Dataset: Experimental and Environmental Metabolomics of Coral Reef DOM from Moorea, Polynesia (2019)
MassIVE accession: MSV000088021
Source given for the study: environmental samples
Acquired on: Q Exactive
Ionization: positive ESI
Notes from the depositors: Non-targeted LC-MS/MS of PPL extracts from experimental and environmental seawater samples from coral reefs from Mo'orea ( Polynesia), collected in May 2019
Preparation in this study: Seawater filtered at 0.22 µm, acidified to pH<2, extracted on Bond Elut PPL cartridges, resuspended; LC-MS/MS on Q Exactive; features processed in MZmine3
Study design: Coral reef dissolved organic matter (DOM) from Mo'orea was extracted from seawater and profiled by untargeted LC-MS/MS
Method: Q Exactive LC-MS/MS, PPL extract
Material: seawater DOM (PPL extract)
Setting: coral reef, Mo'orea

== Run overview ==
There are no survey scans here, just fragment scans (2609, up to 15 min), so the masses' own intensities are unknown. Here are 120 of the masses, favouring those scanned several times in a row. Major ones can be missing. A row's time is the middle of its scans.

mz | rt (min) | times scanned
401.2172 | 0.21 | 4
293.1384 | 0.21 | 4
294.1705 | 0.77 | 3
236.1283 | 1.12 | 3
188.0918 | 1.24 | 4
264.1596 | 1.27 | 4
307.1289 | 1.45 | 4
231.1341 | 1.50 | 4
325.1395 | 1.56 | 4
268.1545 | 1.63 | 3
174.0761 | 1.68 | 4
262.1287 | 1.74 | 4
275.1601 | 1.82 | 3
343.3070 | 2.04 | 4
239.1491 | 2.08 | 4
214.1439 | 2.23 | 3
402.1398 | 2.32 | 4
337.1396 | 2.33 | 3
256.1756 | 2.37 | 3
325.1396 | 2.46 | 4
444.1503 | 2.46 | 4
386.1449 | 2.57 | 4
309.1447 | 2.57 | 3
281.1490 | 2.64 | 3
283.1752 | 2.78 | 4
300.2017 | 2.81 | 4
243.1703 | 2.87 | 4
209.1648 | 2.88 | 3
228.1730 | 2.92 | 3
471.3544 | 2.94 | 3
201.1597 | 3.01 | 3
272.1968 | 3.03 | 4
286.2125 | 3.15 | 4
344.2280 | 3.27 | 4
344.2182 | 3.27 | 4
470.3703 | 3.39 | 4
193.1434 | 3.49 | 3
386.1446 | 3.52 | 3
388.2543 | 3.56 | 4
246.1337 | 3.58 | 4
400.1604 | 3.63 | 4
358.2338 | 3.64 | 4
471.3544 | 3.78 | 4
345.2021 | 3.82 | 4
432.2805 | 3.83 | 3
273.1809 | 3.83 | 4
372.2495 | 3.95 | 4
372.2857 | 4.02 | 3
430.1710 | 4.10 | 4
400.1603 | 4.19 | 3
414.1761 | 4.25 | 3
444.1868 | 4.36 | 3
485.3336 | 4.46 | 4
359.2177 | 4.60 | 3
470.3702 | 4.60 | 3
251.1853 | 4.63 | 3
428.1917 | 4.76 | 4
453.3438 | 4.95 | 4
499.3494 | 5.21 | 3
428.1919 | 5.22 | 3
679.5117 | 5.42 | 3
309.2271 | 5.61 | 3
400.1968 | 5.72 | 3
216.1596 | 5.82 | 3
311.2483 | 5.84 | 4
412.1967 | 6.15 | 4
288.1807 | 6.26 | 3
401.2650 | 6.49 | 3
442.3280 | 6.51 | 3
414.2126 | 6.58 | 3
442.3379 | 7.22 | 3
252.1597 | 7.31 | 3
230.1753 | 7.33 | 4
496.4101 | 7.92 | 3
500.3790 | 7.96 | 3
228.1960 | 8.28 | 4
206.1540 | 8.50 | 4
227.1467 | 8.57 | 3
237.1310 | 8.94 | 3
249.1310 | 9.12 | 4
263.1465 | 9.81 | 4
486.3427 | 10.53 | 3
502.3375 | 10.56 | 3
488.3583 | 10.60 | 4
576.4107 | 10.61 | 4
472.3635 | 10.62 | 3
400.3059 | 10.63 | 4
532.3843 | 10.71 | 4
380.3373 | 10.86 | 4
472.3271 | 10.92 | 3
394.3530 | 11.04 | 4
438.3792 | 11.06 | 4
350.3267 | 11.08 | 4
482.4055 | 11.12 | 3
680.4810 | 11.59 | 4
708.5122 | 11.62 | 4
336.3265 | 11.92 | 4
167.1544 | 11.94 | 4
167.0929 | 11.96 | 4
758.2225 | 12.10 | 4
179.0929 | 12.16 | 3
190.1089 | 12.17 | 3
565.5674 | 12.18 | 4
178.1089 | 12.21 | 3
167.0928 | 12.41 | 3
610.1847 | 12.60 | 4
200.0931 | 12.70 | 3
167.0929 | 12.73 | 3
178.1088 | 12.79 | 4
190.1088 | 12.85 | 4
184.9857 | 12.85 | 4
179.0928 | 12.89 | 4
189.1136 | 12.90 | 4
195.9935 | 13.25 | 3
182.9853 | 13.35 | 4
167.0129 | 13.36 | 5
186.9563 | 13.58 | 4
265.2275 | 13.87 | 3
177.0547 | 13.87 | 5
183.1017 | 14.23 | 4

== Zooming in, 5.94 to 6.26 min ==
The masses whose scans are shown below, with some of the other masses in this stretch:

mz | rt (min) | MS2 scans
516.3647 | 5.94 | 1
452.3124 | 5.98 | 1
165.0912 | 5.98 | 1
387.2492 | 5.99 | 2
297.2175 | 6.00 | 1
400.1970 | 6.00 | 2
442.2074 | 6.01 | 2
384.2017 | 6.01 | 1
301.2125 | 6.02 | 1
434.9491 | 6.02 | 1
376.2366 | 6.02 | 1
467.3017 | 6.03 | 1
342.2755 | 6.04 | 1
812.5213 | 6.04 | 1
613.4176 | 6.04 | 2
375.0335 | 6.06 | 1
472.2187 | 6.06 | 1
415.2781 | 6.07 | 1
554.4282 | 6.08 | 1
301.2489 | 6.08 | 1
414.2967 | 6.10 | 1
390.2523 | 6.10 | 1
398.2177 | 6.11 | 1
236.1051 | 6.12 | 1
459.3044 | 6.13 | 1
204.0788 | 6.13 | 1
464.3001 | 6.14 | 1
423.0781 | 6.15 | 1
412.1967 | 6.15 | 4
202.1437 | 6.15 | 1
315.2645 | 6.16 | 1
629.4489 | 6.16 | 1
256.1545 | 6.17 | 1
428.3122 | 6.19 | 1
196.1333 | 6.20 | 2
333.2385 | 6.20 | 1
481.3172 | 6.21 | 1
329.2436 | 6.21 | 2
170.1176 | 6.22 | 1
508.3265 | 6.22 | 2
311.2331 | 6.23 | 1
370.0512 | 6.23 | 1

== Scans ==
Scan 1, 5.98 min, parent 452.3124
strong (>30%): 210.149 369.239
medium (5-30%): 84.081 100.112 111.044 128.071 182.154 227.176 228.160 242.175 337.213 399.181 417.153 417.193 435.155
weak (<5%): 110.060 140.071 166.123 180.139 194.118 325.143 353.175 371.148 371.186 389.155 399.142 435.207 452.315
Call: Ion formula probably C24H42N3O5+. Estimated probability 0.56.
Peaks:
- 84.081: C5H10N+
- 100.112: C6H14N+
- 111.044: C6H7O2+
- 128.071: C6H10NO2+
- 140.071: C7H10NO2+
- 182.154: C11H20NO+
- 210.149: C12H20NO2+
- 227.176: C12H23N2O2+
- 228.160: C12H22NO3+
- 242.175: C13H24NO3+
- 337.213: C18H29N2O4+ (loss of C6H13NO)
- 369.239: C19H33N2O5+ (loss of C5H9N)
- 452.315: C24H42N3O5+ precursor

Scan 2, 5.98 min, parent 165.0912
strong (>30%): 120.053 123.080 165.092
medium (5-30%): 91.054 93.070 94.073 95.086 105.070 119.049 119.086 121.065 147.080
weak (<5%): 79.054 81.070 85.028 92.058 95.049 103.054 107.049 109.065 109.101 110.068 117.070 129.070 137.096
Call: Composition C10H13O2+; not identified further. May be an in-source fragment. Estimated probability 1.00.
Peaks:
- 91.054: C7H7+ (loss of C3H6O2)
- 93.070: C7H9+ (loss of C3H4O2)
- 95.086: C7H11+ (loss of C3H2O2)
- 105.070: C8H9+ (loss of C2H4O2)
- 119.049: C8H7O+ (loss of C2H6O)
- 119.086: C9H11+ (loss of CH2O2)
- 121.065: C8H9O+ (loss of C2H4O)
- 123.080: C8H11O+ (loss of C2H2O)
- 147.080: C10H11O+ (loss of H2O)
- 165.092: C10H13O2+ precursor

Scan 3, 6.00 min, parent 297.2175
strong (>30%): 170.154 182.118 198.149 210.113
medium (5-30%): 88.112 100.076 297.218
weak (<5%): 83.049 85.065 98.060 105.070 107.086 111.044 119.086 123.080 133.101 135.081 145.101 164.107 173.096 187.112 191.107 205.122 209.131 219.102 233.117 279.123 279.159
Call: Ion formula probably C16H29N2O3+. Estimated probability 0.75.
Peaks:
- 85.065: C5H9O+
- 88.112: C5H14N+
- 100.076: C5H10NO+ (loss of C11H19NO2)
- 170.154: C10H20NO+ (loss of C6H9NO2)
- 182.118: C10H16NO2+ (loss of C6H13NO)
- 198.149: C11H20NO2+ (loss of C5H9NO)
- 210.113: C11H16NO3+ (loss of C5H13N)
- 297.218: C16H29N2O3+ precursor

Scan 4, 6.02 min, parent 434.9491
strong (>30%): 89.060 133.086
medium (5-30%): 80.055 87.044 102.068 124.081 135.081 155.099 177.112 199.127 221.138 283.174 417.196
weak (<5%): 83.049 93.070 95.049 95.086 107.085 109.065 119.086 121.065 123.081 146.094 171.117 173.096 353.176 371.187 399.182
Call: Fragments with one fitting formula: 135.081 C9H11O+, 133.086 C6H13O3+, 89.060 C4H9O2+, 87.044 C4H7O2+.

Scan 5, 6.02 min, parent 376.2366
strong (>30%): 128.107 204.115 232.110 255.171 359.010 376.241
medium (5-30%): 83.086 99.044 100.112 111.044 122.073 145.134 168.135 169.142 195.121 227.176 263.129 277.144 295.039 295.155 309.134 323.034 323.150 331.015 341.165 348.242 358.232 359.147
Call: Precursor loses CO to 348.242. Fragments with one fitting formula: 145.134 C7H17N2O+, 128.107 C7H14NO+, 111.044 C6H7O2+, 100.112 C6H14N+, 99.044 C5H7O2+, 83.086 C6H11+.

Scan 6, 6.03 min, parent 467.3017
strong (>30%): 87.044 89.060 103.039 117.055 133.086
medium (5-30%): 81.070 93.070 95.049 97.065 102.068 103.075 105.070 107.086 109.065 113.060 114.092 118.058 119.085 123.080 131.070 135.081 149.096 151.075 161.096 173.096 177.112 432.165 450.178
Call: Fragments with one fitting formula: 149.096 C10H13O+, 135.081 C9H11O+, 133.086 C6H13O3+, 131.070 C6H11O3+, 123.080 C8H11O+, 119.085 C9H11+, 117.055 C5H9O3+, 114.092 C6H12NO+, 113.060 C6H9O2+, 109.065 C7H9O+, 107.086 C8H11+, 105.070 C8H9+, 103.075 C5H11O2+, 103.039 C4H7O3+, 97.065 C6H9O+, 95.049 C6H7O+, 93.070 C7H9+, 89.060 C4H9O2+, 87.044 C4H7O2+, 81.070 C6H9+.

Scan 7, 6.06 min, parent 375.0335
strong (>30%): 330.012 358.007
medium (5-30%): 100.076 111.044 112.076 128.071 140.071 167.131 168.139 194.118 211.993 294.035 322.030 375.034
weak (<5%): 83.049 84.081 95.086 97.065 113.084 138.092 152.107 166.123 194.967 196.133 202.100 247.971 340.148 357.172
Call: Precursor loses NH3 to 358.007, CH3NO to 330.012. Formula candidates: C15H17Cl2N2O3S+ 0.60; C17H16BrN2O3+ 0.35. The first would be C15H16Cl2N2O3S as [M+H]+. If C15H17Cl2N2O3S+: assigned product ions: 358.007 C15H14Cl2NO3S+, 330.012 C14H14Cl2NO2S+, 294.035 C14H13ClNO2S+, 211.993 C9H7ClNOS+, 194.967 C9H4ClOS+, 194.118 C11H16NO2+, 140.071 C7H10NO2+, 128.071 C6H10NO2+, 112.076 C6H10NO+, 111.044 C6H7O2+, 100.076 C5H10NO+, 83.049 C5H7O+.

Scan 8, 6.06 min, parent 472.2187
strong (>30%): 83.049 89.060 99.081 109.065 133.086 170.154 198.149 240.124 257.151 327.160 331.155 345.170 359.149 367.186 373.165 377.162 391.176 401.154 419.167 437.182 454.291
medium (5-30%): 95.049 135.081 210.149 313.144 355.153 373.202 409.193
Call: Composition C22H34NO10+; not identified further. Estimated probability 0.99.
Peaks:
- 83.049: C5H7O+
- 89.060: C4H9O2+
- 95.049: C6H7O+
- 99.081: C6H11O+
- 109.065: C7H9O+
- 133.086: C6H13O3+
- 135.081: C9H11O+
- 170.154: C10H20NO+
- 198.149: C11H20NO2+
- 210.149: C12H20NO2+
- 240.124: C12H18NO4+
- 313.144: C19H21O4+
- 327.160: C20H23O4+
- 331.155: C19H23O5+
- 345.170: C20H25O5+
- 359.149: C20H23O6+
- 373.165: C21H25O6+
- 391.176: C21H27O7+
- 437.182: C22H29O9+ (loss of H2O + NH3)

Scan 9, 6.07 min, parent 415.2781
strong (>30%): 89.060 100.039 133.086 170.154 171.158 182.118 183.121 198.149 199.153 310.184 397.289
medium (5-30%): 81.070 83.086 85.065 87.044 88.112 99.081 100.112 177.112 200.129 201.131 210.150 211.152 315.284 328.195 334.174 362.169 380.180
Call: Fragments with one fitting formula: 170.154 C10H20NO+, 133.086 C6H13O3+, 100.112 C6H14N+, 100.039 C4H6NO2+, 99.081 C6H11O+, 89.060 C4H9O2+, 88.112 C5H14N+, 87.044 C4H7O2+, 85.065 C5H9O+, 83.086 C6H11+, 81.070 C6H9+.

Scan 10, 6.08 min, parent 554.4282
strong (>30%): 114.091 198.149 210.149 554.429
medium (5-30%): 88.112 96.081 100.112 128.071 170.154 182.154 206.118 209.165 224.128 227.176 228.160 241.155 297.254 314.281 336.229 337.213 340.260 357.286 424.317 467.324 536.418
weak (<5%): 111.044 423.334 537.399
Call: C29H56N5O5+; most likely C29H55N5O5 as [M+H]+. No structure assigned. Estimated probability 0.99.
Peaks:
- 88.112: C5H14N+
- 96.081: C6H10N+
- 100.112: C6H14N+
- 111.044: C6H7O2+
- 114.091: C6H12NO+
- 128.071: C6H10NO2+
- 170.154: C10H20NO+
- 182.154: C11H20NO+
- 198.149: C11H20NO2+
- 206.118: C12H16NO2+
- 209.165: C12H21N2O+
- 210.149: C12H20NO2+
- 224.128: C12H18NO3+
- 227.176: C12H23N2O2+
- 228.160: C12H22NO3+
- 241.155: C12H21N2O3+
- 297.254: C17H33N2O2+
- 314.281: C17H36N3O2+
- 336.229: C18H30N3O3+
- 337.213: C18H29N2O4+
- 340.260: C18H34N3O3+
- 357.286: C18H37N4O3+ (loss of C11H19NO2)
- 424.317: C23H42N3O4+ (loss of C6H14N2O)
- 467.324: C24H43N4O5+ (loss of C5H13N)
- 536.418: C29H54N5O4+ (loss of H2O)
- 537.399: C29H53N4O5+ (loss of NH3)
- 554.429: C29H56N5O5+ precursor

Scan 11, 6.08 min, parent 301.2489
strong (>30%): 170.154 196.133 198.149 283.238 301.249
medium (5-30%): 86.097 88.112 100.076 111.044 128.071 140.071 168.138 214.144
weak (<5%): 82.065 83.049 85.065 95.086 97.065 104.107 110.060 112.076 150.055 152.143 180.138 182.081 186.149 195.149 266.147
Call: C16H33N2O3+; most likely C16H32N2O3 as [M+H]+. No structure assigned. Estimated probability 0.98. Class: Fatty Acyls.
Ranked candidates for C16H32N2O3 [M+H]+:
- CCCCCNC(=O)CCCCC(=O)NCCCCCO (in silico) (18%)
- not listed (82%)
Peaks:
- 85.065: C5H9O+
- 86.097: C5H12N+
- 88.112: C5H14N+
- 100.076: C5H10NO+
- 111.044: C6H7O2+
- 128.071: C6H10NO2+ (loss of C10H23NO)
- 140.071: C7H10NO2+
- 168.138: C10H18NO+ (loss of C6H15NO2)
- 170.154: C10H20NO+ (loss of C6H13NO2)
- 198.149: C11H20NO2+ (loss of C5H13NO)
- 214.144: C11H20NO3+ (loss of C5H13N)
- 283.238: C16H31N2O2+ (loss of H2O)
- 301.249: C16H33N2O3+ precursor

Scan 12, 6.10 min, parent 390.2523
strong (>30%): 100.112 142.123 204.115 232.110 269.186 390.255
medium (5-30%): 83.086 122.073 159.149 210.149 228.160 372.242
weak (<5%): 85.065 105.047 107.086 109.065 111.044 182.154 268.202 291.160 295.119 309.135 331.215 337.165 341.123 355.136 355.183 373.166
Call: Precursor loses H2O to 372.242. Fragments with one fitting formula: 159.149 C8H19N2O+, 142.123 C8H16NO+, 100.112 C6H14N+, 83.086 C6H11+. Formula candidates: C19H37ClN3O3+ 0.11.

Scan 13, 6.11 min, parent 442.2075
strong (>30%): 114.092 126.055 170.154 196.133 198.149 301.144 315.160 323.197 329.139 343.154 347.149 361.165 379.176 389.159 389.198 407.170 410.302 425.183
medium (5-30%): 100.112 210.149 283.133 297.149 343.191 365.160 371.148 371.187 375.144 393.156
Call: Composition C21H32NO9+; not identified further. Estimated probability 0.99.
Peaks:
- 170.154: C10H20NO+
- 196.133: C11H18NO2+
- 198.149: C11H20NO2+
- 210.149: C12H20NO2+
- 283.133: C18H19O3+
- 297.149: C19H21O3+
- 301.144: C18H21O4+
- 315.160: C19H23O4+
- 329.139: C19H21O5+
- 343.154: C20H23O5+
- 347.149: C19H23O6+
- 361.165: C20H25O6+
- 365.160: C19H25O7+ (loss of C2H7NO2)
- 371.148: C21H23O6+
- 375.144: C20H23O7+
- 379.176: C20H27O7+ (loss of CH5NO2)
- 389.159: C21H25O7+ (loss of 2 H2O + NH3)
- 393.156: C20H25O8+
- 407.170: C21H27O8+ (loss of H2O + NH3)

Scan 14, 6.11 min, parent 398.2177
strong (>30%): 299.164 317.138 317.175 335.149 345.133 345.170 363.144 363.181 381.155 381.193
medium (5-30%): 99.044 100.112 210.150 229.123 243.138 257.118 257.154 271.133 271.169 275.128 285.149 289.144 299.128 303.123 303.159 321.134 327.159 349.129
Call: Composition C20H32NO7+; not identified further. Estimated probability 1.00.
Peaks:
- 99.044: C5H7O2+
- 210.150: C12H20NO2+ (loss of C8H12O5)
- 257.154: C17H21O2+
- 271.133: C17H19O3+
- 271.169: C18H23O2+
- 285.149: C18H21O3+
- 289.144: C17H21O4+
- 299.128: C18H19O4+
- 299.164: C19H23O3+
- 303.123: C17H19O5+
- 303.159: C18H23O4+
- 317.138: C18H21O5+
- 317.175: C19H25O4+
- 321.134: C17H21O6+
- 327.159: C20H23O4+
- 335.149: C18H23O6+
- 345.170: C20H25O5+ (loss of 2 H2O + NH3)
- 363.181: C20H27O6+ (loss of H2O + NH3)

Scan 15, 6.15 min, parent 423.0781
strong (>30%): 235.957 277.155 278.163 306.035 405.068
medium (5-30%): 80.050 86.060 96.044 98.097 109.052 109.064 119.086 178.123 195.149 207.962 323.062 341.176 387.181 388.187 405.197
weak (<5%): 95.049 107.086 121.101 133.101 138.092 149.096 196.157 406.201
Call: Precursor loses H2O to 405.068. Fragments with one fitting formula: 119.086 C9H11+, 98.097 C6H12N+, 96.044 C5H6NO+, 86.060 C4H8NO+, 80.050 C5H6N+.

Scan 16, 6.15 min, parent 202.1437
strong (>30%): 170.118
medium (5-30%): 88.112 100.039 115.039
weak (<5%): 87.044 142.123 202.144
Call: Composition C10H20NO3+; not identified further. Estimated probability 1.00. Class: Fatty Acyls.
Peaks:
- 88.112: C5H14N+ (loss of C5H6O3)
- 100.039: C4H6NO2+ (loss of C6H14O)
- 115.039: C5H7O3+ (loss of C5H13N)
- 170.118: C9H16NO2+ (loss of CH4O)
- 202.144: C10H20NO3+ precursor

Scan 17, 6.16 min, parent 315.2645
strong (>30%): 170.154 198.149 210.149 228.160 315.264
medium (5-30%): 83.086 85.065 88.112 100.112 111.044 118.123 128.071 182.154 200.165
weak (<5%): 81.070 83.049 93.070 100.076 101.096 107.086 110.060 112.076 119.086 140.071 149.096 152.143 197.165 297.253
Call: C17H35N2O3+; most likely C17H34N2O3 as [M+H]+. No structure assigned. Estimated probability 0.99. Class: Fatty Acyls.
Ranked candidates for C17H34N2O3 [M+H]+:
- CCCCCNC(=O)CCCCC(=O)NCCCCCCO (in silico) (17%)
- not listed (83%)
Peaks:
- 83.086: C6H11+
- 85.065: C5H9O+
- 88.112: C5H14N+
- 100.112: C6H14N+
- 111.044: C6H7O2+
- 118.123: C6H16NO+ (loss of C11H19NO2)
- 128.071: C6H10NO2+ (loss of C11H25NO)
- 170.154: C10H20NO+ (loss of C7H15NO2)
- 182.154: C11H20NO+ (loss of C6H15NO2)
- 198.149: C11H20NO2+ (loss of C6H15NO)
- 200.165: C11H22NO2+ (loss of C6H13NO)
- 228.160: C12H22NO3+ (loss of C5H13N)
- 315.264: C17H35N2O3+ precursor

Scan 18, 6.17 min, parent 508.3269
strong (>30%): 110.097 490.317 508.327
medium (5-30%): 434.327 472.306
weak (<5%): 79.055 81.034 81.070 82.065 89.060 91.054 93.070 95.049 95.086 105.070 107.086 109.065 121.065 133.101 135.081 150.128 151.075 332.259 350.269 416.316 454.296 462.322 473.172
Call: Composition C28H46NO7+; not identified further. Estimated probability 1.00.
Peaks:
- 93.070: C7H9+
- 110.097: C7H12N+
- 416.316: C26H42NO3+ (loss of C2H4O4)
- 434.327: C26H44NO4+ (loss of C2H2O3)
- 472.306: C28H42NO5+ (loss of 2 H2O)
- 490.317: C28H44NO6+ (loss of H2O)
- 508.327: C28H46NO7+ precursor

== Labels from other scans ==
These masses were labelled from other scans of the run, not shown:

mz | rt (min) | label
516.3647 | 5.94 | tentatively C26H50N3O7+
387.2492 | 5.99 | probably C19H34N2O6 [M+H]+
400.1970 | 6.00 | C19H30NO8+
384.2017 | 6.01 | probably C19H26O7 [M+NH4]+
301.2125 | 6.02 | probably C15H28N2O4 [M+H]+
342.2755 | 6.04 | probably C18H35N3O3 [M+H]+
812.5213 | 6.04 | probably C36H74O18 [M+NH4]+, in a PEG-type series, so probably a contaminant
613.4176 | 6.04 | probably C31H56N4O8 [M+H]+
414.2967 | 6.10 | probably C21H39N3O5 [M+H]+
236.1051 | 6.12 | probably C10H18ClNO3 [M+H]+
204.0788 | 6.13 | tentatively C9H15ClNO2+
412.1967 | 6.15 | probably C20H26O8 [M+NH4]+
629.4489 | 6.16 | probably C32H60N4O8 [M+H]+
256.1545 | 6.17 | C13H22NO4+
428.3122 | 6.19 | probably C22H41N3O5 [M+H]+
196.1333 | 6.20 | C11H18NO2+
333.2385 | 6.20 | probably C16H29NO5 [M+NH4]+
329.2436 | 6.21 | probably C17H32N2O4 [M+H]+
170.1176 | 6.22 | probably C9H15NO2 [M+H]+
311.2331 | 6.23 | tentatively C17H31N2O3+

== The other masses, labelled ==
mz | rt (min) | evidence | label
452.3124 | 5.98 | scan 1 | tentatively C24H42N3O5+
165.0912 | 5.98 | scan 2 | C10H13O2+
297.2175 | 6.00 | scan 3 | tentatively C16H29N2O3+
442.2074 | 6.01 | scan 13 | C21H32NO9+
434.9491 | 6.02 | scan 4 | unknown
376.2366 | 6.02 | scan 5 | unknown
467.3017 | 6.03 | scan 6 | unknown
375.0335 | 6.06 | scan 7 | unknown
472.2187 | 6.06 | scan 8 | C22H34NO10+
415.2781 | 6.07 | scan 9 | unknown
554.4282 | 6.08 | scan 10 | probably C29H55N5O5 [M+H]+
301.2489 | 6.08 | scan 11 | probably C16H32N2O3 [M+H]+
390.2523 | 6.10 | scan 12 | unknown
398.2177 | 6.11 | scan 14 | C20H32NO7+
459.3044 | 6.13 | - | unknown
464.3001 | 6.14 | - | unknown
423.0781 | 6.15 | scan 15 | unknown
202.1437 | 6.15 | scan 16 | C10H20NO3+
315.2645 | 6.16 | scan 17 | probably C17H34N2O3 [M+H]+
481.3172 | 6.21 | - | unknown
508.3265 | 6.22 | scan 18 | C28H46NO7+
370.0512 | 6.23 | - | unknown